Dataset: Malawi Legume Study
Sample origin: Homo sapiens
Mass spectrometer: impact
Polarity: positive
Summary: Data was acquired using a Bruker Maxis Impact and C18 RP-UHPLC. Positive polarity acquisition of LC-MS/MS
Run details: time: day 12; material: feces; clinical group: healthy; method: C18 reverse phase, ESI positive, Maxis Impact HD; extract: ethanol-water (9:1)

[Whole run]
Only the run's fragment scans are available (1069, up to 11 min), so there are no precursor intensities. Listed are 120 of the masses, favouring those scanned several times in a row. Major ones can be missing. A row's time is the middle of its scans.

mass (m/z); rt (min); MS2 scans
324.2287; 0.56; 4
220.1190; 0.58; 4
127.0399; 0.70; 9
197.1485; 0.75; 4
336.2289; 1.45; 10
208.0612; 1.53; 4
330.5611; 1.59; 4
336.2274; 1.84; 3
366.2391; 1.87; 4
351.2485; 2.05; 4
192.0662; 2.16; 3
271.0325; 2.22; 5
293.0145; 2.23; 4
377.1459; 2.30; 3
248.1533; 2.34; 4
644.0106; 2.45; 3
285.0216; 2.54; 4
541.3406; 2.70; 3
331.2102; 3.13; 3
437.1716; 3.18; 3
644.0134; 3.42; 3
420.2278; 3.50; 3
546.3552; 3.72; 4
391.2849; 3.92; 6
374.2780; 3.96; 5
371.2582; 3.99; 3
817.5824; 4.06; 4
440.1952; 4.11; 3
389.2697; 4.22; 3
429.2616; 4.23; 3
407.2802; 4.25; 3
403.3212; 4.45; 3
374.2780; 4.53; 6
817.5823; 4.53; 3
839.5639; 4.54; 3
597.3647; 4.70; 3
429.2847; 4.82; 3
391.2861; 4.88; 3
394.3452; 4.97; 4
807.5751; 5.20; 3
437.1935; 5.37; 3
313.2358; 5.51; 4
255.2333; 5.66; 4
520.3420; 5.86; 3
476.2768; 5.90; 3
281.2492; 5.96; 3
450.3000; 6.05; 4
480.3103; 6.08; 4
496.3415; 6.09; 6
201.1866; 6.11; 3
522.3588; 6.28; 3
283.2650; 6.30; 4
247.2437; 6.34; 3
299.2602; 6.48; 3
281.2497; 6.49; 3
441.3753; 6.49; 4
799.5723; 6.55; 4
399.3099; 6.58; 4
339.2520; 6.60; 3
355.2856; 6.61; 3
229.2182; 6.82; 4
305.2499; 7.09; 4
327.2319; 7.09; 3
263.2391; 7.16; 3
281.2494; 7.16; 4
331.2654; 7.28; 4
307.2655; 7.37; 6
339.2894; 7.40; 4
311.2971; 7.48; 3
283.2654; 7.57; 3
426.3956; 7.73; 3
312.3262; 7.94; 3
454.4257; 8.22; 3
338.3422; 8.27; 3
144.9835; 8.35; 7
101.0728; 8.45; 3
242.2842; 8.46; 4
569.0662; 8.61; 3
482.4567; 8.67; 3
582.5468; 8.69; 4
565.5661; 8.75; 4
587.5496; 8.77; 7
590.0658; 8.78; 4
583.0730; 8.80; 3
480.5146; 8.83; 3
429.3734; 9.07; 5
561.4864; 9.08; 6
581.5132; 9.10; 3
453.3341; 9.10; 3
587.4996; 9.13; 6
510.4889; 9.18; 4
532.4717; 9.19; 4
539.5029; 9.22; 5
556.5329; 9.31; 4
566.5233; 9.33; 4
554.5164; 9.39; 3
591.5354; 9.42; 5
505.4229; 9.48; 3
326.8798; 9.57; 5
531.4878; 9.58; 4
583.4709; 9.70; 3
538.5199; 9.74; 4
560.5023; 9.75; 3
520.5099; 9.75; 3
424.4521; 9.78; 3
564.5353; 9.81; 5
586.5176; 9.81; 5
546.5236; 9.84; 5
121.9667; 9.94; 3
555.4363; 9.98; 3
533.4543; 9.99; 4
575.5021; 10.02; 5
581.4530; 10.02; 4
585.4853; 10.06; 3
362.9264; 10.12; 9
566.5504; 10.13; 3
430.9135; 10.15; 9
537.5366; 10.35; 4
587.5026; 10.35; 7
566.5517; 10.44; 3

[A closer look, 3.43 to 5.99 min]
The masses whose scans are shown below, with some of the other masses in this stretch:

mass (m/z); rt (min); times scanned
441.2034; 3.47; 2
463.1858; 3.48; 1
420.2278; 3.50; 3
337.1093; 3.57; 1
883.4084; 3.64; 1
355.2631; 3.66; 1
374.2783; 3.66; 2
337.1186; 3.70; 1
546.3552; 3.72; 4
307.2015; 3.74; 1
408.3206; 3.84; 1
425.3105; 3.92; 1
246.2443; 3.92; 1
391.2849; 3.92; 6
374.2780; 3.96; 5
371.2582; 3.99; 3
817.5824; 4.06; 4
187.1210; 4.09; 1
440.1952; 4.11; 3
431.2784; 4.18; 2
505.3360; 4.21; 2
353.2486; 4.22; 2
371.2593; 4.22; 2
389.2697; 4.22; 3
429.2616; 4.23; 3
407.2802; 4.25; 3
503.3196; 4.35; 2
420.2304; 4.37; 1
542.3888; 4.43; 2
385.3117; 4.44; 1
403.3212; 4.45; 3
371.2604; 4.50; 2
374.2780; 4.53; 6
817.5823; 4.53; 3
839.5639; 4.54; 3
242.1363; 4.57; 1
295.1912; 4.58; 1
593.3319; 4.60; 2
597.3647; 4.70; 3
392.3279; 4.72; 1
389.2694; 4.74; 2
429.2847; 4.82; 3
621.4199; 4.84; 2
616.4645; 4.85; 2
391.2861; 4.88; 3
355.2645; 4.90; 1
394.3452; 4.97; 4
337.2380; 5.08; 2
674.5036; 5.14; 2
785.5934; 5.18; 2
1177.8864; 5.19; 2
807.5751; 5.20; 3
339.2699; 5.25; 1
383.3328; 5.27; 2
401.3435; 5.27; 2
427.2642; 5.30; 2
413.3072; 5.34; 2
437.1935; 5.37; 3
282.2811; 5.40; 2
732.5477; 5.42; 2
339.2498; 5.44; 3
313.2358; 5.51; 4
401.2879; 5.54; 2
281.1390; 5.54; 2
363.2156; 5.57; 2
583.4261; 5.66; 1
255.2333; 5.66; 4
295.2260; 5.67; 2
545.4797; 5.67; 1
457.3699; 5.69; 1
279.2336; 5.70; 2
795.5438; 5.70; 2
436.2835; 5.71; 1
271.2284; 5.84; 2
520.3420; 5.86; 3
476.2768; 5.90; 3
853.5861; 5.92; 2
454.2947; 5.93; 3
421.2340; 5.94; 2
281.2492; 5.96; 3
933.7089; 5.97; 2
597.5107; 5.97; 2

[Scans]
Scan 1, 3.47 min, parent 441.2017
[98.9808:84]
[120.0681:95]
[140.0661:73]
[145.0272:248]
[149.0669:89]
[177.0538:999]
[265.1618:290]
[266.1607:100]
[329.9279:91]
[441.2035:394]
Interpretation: Fragment formulas: 265.1618 C19H21O+, 177.0538 C10H9O3+. [M+H]+ of C24H28N2O6; probably Diferuloyl putrescine, COc1cc(C=CC(=O)NCCCCNC(=O)C=Cc2ccc(O)c(OC)c2)ccc1O or a near isomer. Estimated probability 0.74. Class: Cinnamic acids and derivatives.
Chance of each structure for C24H28N2O6 [M+H]+:
0.45 Diferuloyl putrescine, COc1cc(C=CC(=O)NCCCCNC(=O)C=Cc2ccc(O)c(OC)c2)ccc1O
0.10 COc1ccc(C=CC(=O)NCCCCNC(=O)C=Cc2ccc(OC)c(O)c2)cc1O
0.03 COc1cc(C=CC(=O)NCCCCNC(=O)C=Cc2cccc(O)c2OC)ccc1O
0.42 other

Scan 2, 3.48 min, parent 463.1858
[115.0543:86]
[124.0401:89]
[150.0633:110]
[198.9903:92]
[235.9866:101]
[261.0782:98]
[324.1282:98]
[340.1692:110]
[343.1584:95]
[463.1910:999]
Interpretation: Appears at about the same time as scan 1, and together they fit one molecule, C24H28N2O6, as [M+H]+ there and [M+Na]+ here. Tentatively Diferuloyl putrescine, COc1cc(C=CC(=O)NCCCCNC(=O)C=Cc2ccc(O)c(OC)c2)ccc1O (C24H28N2O6, [M+Na]+). Estimated probability 0.66. Class: Cinnamic acids and derivatives. This scan alone may not settle the call.
Chance of each structure for C24H28N2O6 [M+Na]+:
0.66 Diferuloyl putrescine, COc1cc(C=CC(=O)NCCCCNC(=O)C=Cc2ccc(O)c(OC)c2)ccc1O
0.06 COc1ccc(C=CC(=O)NCCCCNC(=O)C=Cc2ccc(OC)c(O)c2)cc1O
0.28 other

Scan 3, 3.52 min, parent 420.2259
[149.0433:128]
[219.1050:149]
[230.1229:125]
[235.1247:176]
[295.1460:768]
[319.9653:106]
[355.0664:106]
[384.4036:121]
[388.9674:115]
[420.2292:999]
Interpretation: Best ion formula, uncertain: C25H30N3O3+. This scan alone may not settle the call.

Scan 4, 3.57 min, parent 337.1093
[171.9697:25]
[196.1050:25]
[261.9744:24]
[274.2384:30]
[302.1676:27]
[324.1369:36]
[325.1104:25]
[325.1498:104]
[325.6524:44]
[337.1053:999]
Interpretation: No formula scored well. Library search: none.

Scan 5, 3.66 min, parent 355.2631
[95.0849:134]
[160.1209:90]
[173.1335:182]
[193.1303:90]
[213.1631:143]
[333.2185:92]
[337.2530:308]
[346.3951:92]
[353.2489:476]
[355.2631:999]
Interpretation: Precursor loses H2O to 337.2530. Ranked ion formulas (unconfirmed): C19H35N2O4+ 0.48. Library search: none.

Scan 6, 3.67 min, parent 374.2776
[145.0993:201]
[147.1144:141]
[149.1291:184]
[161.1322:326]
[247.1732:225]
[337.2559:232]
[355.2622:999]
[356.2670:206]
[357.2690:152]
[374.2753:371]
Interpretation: Ranked ion formulas (unconfirmed): C22H36N3O2+ 0.10. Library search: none.

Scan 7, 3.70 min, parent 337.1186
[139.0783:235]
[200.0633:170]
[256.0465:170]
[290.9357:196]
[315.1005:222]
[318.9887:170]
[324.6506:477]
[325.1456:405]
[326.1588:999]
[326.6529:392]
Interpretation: Best ion formula, uncertain: C17H18N2NaO4+. Another ion of the same compound would help confirm this.

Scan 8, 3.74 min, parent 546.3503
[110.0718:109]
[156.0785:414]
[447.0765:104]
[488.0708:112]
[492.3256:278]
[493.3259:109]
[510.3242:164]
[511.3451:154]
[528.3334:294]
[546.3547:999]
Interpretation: Best ion formula, uncertain: C30H48N3O6+. This scan alone may not settle the call.

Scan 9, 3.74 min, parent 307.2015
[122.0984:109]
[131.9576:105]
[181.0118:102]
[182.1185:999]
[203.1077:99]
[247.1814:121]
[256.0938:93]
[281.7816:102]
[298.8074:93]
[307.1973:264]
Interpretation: Precursor loses C2H4O2 to 247.1814. Best ion formula, uncertain: C17H27N2O3+. This scan alone may not settle the call. Estimated probability 0.73.

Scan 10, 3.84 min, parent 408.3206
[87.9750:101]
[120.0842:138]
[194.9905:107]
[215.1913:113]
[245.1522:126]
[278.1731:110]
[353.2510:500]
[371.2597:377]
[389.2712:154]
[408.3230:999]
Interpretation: Best ion formula, uncertain: C23H42N3O3+. This scan alone may not settle the call. Some main peaks are unassigned, so the spectrum may be mixed.

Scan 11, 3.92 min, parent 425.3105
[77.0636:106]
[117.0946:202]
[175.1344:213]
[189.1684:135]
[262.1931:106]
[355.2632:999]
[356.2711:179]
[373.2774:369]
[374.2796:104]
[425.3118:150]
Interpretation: Best ion formula, uncertain: C21H45O8+. This scan alone may not settle the call. Some main peaks are unassigned, so the spectrum may be mixed.

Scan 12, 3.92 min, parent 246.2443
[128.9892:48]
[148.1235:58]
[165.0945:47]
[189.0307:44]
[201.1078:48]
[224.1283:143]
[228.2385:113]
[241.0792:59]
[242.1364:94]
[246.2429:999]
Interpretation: Best ion formula, uncertain: C14H32NO2+. This scan alone may not settle the call.

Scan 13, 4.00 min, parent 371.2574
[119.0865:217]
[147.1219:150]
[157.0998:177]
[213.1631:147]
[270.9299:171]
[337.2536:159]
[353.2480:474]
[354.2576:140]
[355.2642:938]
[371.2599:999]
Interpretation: Precursor loses H2O to 353.2480. Best ion formula, uncertain: C24H35O3+.

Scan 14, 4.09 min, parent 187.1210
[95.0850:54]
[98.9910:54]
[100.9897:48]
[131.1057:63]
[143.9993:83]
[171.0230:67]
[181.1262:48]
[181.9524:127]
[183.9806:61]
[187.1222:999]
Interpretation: Composition C10H16N2Na+; not identified further. Another ion of the same compound would help confirm this.

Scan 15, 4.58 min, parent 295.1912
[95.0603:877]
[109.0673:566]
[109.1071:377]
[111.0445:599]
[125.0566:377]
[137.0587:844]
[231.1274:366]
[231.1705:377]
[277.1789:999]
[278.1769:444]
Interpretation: Precursor loses H2O to 277.1789. Composition C17H27O4+; not identified further. This scan alone may not settle the call.

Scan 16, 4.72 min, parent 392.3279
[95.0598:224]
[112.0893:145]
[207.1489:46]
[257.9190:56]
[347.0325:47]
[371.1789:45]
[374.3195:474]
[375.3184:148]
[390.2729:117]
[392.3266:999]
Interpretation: Peaks explained: 374.3195 C23H40N3O+, 207.1489 C12H19N2O+, 95.0598 C5H7N2+. Composition C23H42N3O2+; not identified further. Estimated probability 0.94.

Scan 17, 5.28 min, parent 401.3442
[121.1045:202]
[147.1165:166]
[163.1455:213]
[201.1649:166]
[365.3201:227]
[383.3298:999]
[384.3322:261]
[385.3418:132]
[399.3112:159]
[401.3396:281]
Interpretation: Best ion formula, uncertain: C27H45O2+. Estimated probability 0.87. Class: Steroids and steroid derivatives.
Chance of each structure for C27H44O2 [M+H]+:
0.25 alfacalcidol, C=C1C(=CC=C2CCCC3(C)C2CCC3C(C)CCCC(C)C)CC(O)CC1O
0.05 25-epoxycholesterol, CC(CCC1OC1(C)C)C1CCC2C3CC=C4CC(O)CCC4(C)C3CCC12C
0.04 C=C(CCC=C(C)C)C1CCC2C3CC(O)C4CC(O)CCC4(C)C3CCC12C
0.66 other

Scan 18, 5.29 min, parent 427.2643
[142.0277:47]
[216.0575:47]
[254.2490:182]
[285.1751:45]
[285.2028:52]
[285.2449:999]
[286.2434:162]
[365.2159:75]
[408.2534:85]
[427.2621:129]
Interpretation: Precursor loses C2H8NO4P to 286.2434. Ranked ion formulas (unconfirmed): C22H39N2O4S+ 0.16. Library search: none.

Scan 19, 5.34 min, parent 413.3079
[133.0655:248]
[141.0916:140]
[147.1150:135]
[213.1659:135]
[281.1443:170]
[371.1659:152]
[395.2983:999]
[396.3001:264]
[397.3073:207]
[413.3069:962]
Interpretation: Precursor loses H2O to 395.2983. Assigned ions: 395.2983 C27H39O2+, 213.1659 C16H21+, 141.0916 C8H13O2+, 133.0655 C9H9O+. Best ion formula, uncertain: C27H41O3+. Estimated probability 0.84.
Chance of each structure for C27H40O3 [M+H]+:
0.25 Calcipotriol, C=C1C(=CC=C2CCCC3(C)C2CCC3C(C)C=CC(O)C2CC2)CC(O)CC1O
0.10 CC(CO)CC1=C2CC3C4CC=C5CC(O)CCC5(C)C4CCC3(C)C2C(C)C1=O
0.65 other

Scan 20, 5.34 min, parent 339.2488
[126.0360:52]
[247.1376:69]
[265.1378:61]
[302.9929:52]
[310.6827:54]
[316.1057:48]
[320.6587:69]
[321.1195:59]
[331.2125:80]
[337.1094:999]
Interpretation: Best ion formula, uncertain: C18H36NaO4+. This scan alone may not settle the call. Some main peaks are unassigned, so the spectrum may be mixed.

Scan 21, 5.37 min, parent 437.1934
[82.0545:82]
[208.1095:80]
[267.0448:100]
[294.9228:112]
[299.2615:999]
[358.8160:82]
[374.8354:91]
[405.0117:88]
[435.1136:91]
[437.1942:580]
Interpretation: Best ion formula, uncertain: C24H30NaO6+. This scan alone may not settle the call. Some main peaks are unassigned, so the spectrum may be mixed.

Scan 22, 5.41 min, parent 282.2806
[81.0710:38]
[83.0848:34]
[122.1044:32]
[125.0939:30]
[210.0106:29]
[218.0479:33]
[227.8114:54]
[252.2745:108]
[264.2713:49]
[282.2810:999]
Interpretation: Precursor loses H2O to 264.2713. Fragments: 264.2713 C18H34N+, 83.0848 C6H11+, 81.0710 C6H9+. C18H36NO+; most likely C18H35NO as [M+H]+. No structure assigned.

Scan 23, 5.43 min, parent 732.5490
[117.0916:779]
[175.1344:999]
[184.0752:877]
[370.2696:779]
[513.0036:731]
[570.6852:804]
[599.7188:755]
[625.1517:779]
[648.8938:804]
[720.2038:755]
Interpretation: Best ion formula, uncertain: C40H79NO8P+. This scan alone may not settle the call. Some main peaks are unassigned, so the spectrum may be mixed.

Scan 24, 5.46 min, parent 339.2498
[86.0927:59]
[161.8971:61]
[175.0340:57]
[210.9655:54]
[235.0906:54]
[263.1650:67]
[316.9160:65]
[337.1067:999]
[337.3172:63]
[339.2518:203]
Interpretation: Best ion formula, uncertain: C18H36NaO4+. This scan alone may not settle the call. Some main peaks are unassigned, so the spectrum may be mixed.

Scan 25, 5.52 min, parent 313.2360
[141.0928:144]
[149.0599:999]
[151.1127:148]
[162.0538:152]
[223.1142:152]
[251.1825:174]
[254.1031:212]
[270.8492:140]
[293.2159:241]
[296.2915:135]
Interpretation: No formula scored well. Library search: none.

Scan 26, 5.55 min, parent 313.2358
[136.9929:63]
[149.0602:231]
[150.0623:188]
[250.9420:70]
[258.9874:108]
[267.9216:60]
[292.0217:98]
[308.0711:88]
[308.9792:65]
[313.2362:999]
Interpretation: Best ion formula, uncertain: C18H33O4+. This scan alone may not settle the call.

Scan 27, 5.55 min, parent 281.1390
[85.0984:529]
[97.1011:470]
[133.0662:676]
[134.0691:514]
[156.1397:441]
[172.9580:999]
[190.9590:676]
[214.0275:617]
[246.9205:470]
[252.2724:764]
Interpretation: Best ion formula, uncertain: C15H21O5+. This scan alone may not settle the call. Some main peaks are unassigned, so the spectrum may be mixed.

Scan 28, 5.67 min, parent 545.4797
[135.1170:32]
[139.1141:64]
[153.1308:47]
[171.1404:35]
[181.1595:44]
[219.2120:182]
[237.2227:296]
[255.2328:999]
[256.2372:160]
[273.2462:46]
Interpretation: Peaks explained: 255.2328 C16H31O2+, 237.2227 C16H29O+, 219.2120 C16H27+. Composition C32H65O6+; not identified further. Estimated probability 0.99. Class: Fatty Acyls.

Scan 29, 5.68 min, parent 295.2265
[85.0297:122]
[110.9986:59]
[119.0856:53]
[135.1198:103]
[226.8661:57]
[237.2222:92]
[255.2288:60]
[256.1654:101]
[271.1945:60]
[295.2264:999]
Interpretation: Best ion formula, uncertain: C18H31O3+. This scan alone may not settle the call.

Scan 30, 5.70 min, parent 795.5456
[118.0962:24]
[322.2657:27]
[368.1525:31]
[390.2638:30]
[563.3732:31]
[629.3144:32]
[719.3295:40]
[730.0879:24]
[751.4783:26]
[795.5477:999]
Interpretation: Best ion formula, uncertain: C39H80NaO14+. Another ion of the same compound would help confirm this.

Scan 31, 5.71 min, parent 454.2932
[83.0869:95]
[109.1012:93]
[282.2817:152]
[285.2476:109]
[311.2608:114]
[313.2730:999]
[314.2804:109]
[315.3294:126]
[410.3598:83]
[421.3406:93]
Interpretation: Lipid: LPE 16:0 (C21H44NO7P, [M+H]+).

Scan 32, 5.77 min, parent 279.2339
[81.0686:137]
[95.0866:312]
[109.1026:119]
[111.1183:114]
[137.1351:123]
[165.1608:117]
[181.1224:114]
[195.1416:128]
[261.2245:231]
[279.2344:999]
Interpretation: Precursor loses H2O to 261.2245. Fragments: 261.2245 C18H29O+, 137.1351 C10H17+, 111.1183 C8H15+, 109.1026 C8H13+, 95.0866 C7H11+, 81.0686 C6H9+. Composition C18H31O2+; not identified further.

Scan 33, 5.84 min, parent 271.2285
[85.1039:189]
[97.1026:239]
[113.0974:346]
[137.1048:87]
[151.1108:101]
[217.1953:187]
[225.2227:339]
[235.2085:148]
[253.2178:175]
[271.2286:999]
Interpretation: Precursor loses H2O to 253.2178, 2 H2O to 235.2085, CH2O2 to 225.2227, 3 H2O to 217.1953. Low-mass fragments fit 97.1026 C7H13+. No formula scored well. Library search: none.

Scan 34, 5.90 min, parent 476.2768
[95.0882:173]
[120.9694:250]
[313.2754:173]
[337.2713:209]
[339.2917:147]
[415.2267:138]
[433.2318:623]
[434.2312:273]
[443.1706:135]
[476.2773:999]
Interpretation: Elutes with scan 31, and together they fit one molecule, C21H44NO7P, as [M+H]+ there and [M+Na]+ here. Precursor loses C3H6 to 434.2312. Probably LPE 16:0, C21H44NO7P, as [M+Na]+. Estimated probability 0.73.

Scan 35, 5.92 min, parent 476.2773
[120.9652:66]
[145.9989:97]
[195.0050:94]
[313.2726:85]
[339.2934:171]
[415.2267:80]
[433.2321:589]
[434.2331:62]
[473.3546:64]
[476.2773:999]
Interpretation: This mass peaks at the same time as that of scan 31, and together they fit one molecule, C21H44NO7P, as [M+H]+ there and [M+Na]+ here. Tentatively the lipid LPE 16:0 (C21H44NO7P, [M+Na]+). Estimated probability 0.51.

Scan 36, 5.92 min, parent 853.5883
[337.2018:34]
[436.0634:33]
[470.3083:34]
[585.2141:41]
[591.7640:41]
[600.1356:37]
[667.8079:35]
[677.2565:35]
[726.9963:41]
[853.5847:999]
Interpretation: Best ion formula, uncertain: C42H86NaO15+. Another ion of the same compound would help confirm this.

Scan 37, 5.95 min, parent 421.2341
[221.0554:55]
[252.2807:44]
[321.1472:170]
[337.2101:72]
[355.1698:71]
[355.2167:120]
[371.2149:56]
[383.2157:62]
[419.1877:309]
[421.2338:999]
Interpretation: Composition C18H39NaO7P+; not identified further. This scan alone may not settle the call.

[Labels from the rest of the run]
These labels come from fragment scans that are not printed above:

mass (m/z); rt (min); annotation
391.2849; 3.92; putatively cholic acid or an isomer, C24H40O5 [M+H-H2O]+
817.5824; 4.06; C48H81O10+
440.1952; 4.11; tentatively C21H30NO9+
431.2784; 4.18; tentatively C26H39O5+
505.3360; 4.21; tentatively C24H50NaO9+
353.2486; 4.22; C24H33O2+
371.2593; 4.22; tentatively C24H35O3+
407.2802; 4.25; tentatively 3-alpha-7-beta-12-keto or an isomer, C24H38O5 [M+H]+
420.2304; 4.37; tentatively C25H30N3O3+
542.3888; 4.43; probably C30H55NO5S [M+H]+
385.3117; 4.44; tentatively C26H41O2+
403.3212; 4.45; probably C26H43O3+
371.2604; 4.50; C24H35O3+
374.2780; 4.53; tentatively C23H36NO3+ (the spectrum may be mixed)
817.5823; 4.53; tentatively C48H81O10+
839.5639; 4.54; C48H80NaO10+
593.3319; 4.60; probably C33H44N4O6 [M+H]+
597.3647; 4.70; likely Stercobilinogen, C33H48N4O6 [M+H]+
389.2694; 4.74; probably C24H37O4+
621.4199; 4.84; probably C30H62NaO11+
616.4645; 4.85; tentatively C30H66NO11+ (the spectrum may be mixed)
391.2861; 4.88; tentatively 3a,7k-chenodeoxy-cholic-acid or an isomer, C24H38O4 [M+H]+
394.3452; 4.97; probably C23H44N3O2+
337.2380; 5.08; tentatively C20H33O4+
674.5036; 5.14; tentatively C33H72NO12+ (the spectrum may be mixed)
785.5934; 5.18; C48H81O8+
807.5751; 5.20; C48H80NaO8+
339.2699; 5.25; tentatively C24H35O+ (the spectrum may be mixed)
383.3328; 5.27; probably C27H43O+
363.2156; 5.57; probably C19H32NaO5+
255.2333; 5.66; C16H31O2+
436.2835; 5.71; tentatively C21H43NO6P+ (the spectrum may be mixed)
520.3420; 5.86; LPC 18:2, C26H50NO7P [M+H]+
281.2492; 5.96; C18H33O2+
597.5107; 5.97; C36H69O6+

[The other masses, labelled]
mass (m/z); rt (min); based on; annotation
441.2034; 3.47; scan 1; likely Diferuloyl putrescine or an isomer, C24H28N2O6 [M+H]+
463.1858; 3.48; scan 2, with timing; probably [M+Na]+ of the molecule that gives 441.2034 (likely Diferuloyl putrescine or an isomer)
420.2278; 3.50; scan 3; tentatively C25H30N3O3+
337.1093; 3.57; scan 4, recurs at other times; unknown (perhaps background, or a peak's tail)
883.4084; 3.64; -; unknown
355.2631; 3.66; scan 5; unknown
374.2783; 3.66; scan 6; unknown
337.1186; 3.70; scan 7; tentatively C17H18N2NaO4+
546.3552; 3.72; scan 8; tentatively C30H48N3O6+
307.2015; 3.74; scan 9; tentatively C17H27N2O3+
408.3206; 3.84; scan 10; tentatively C23H42N3O3+ (the spectrum may be mixed)
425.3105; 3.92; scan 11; tentatively C21H45O8+ (the spectrum may be mixed)
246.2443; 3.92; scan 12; tentatively C14H32NO2+
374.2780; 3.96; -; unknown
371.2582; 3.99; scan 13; tentatively C24H35O3+
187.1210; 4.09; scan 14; probably C10H16N2Na+
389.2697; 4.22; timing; probably [M+H-H2O]+ of the molecule that gives 407.2802 (tentatively 3-alpha-7-beta-12-keto or an isomer)
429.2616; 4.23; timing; probably [M+Na]+ of the molecule that gives 407.2802 (tentatively 3-alpha-7-beta-12-keto or an isomer)
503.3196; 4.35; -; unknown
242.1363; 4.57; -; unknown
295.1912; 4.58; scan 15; probably C17H27O4+
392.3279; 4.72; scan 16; C23H42N3O2+
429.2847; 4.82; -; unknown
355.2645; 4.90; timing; probably [M+H-2H2O]+ of the molecule that gives 391.2861 (tentatively 3a,7k-chenodeoxy-cholic-acid or an isomer)
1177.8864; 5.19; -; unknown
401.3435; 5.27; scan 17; tentatively C27H45O2+
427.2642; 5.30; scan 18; unknown
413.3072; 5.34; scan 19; tentatively C27H41O3+
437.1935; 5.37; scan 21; tentatively C24H30NaO6+ (the spectrum may be mixed)
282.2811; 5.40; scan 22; probably C18H35NO [M+H]+
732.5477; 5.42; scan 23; tentatively C40H79NO8P+ (the spectrum may be mixed)
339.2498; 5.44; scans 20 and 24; tentatively C18H36NaO4+ (the spectrum may be mixed)
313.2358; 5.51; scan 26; tentatively C18H33O4+
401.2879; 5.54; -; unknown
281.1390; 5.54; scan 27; tentatively C15H21O5+ (the spectrum may be mixed)
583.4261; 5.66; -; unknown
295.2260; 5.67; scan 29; tentatively C18H31O3+
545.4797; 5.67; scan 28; C32H65O6+
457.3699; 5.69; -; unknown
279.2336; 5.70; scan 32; probably C18H31O2+
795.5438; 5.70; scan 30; tentatively C39H80NaO14+
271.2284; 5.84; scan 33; unknown
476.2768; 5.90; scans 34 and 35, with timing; probably [M+Na]+ of the molecule that gives 454.2947 (LPE 16:0)
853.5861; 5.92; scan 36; tentatively C42H86NaO15+
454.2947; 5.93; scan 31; LPE 16:0, C21H44NO7P [M+H]+
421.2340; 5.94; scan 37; probably C18H39NaO7P+
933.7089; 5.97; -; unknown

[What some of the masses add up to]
- At 3.47 min, 2 masses probably come from one molecule, likely Diferuloyl putrescine or an isomer (C24H28N2O6): 441.2034 [M+H]+ and 463.1858 [M+Na]+.
- At 4.25 min, 3 masses probably come from one molecule, tentatively 3-alpha-7-beta-12-keto or an isomer (C24H38O5): 407.2802 [M+H]+, 429.2616 [M+Na]+ and 389.2697 [M+H-H2O]+.
- At 4.88 min, 2 masses probably come from one molecule, tentatively 3a,7k-chenodeoxy-cholic-acid or an isomer (C24H38O4): 391.2861 [M+H]+ and 355.2645 [M+H-2H2O]+.
- At 5.93 min, 2 masses probably come from one molecule, LPE 16:0 (C21H44NO7P): 454.2947 [M+H]+ and 476.2768 [M+Na]+.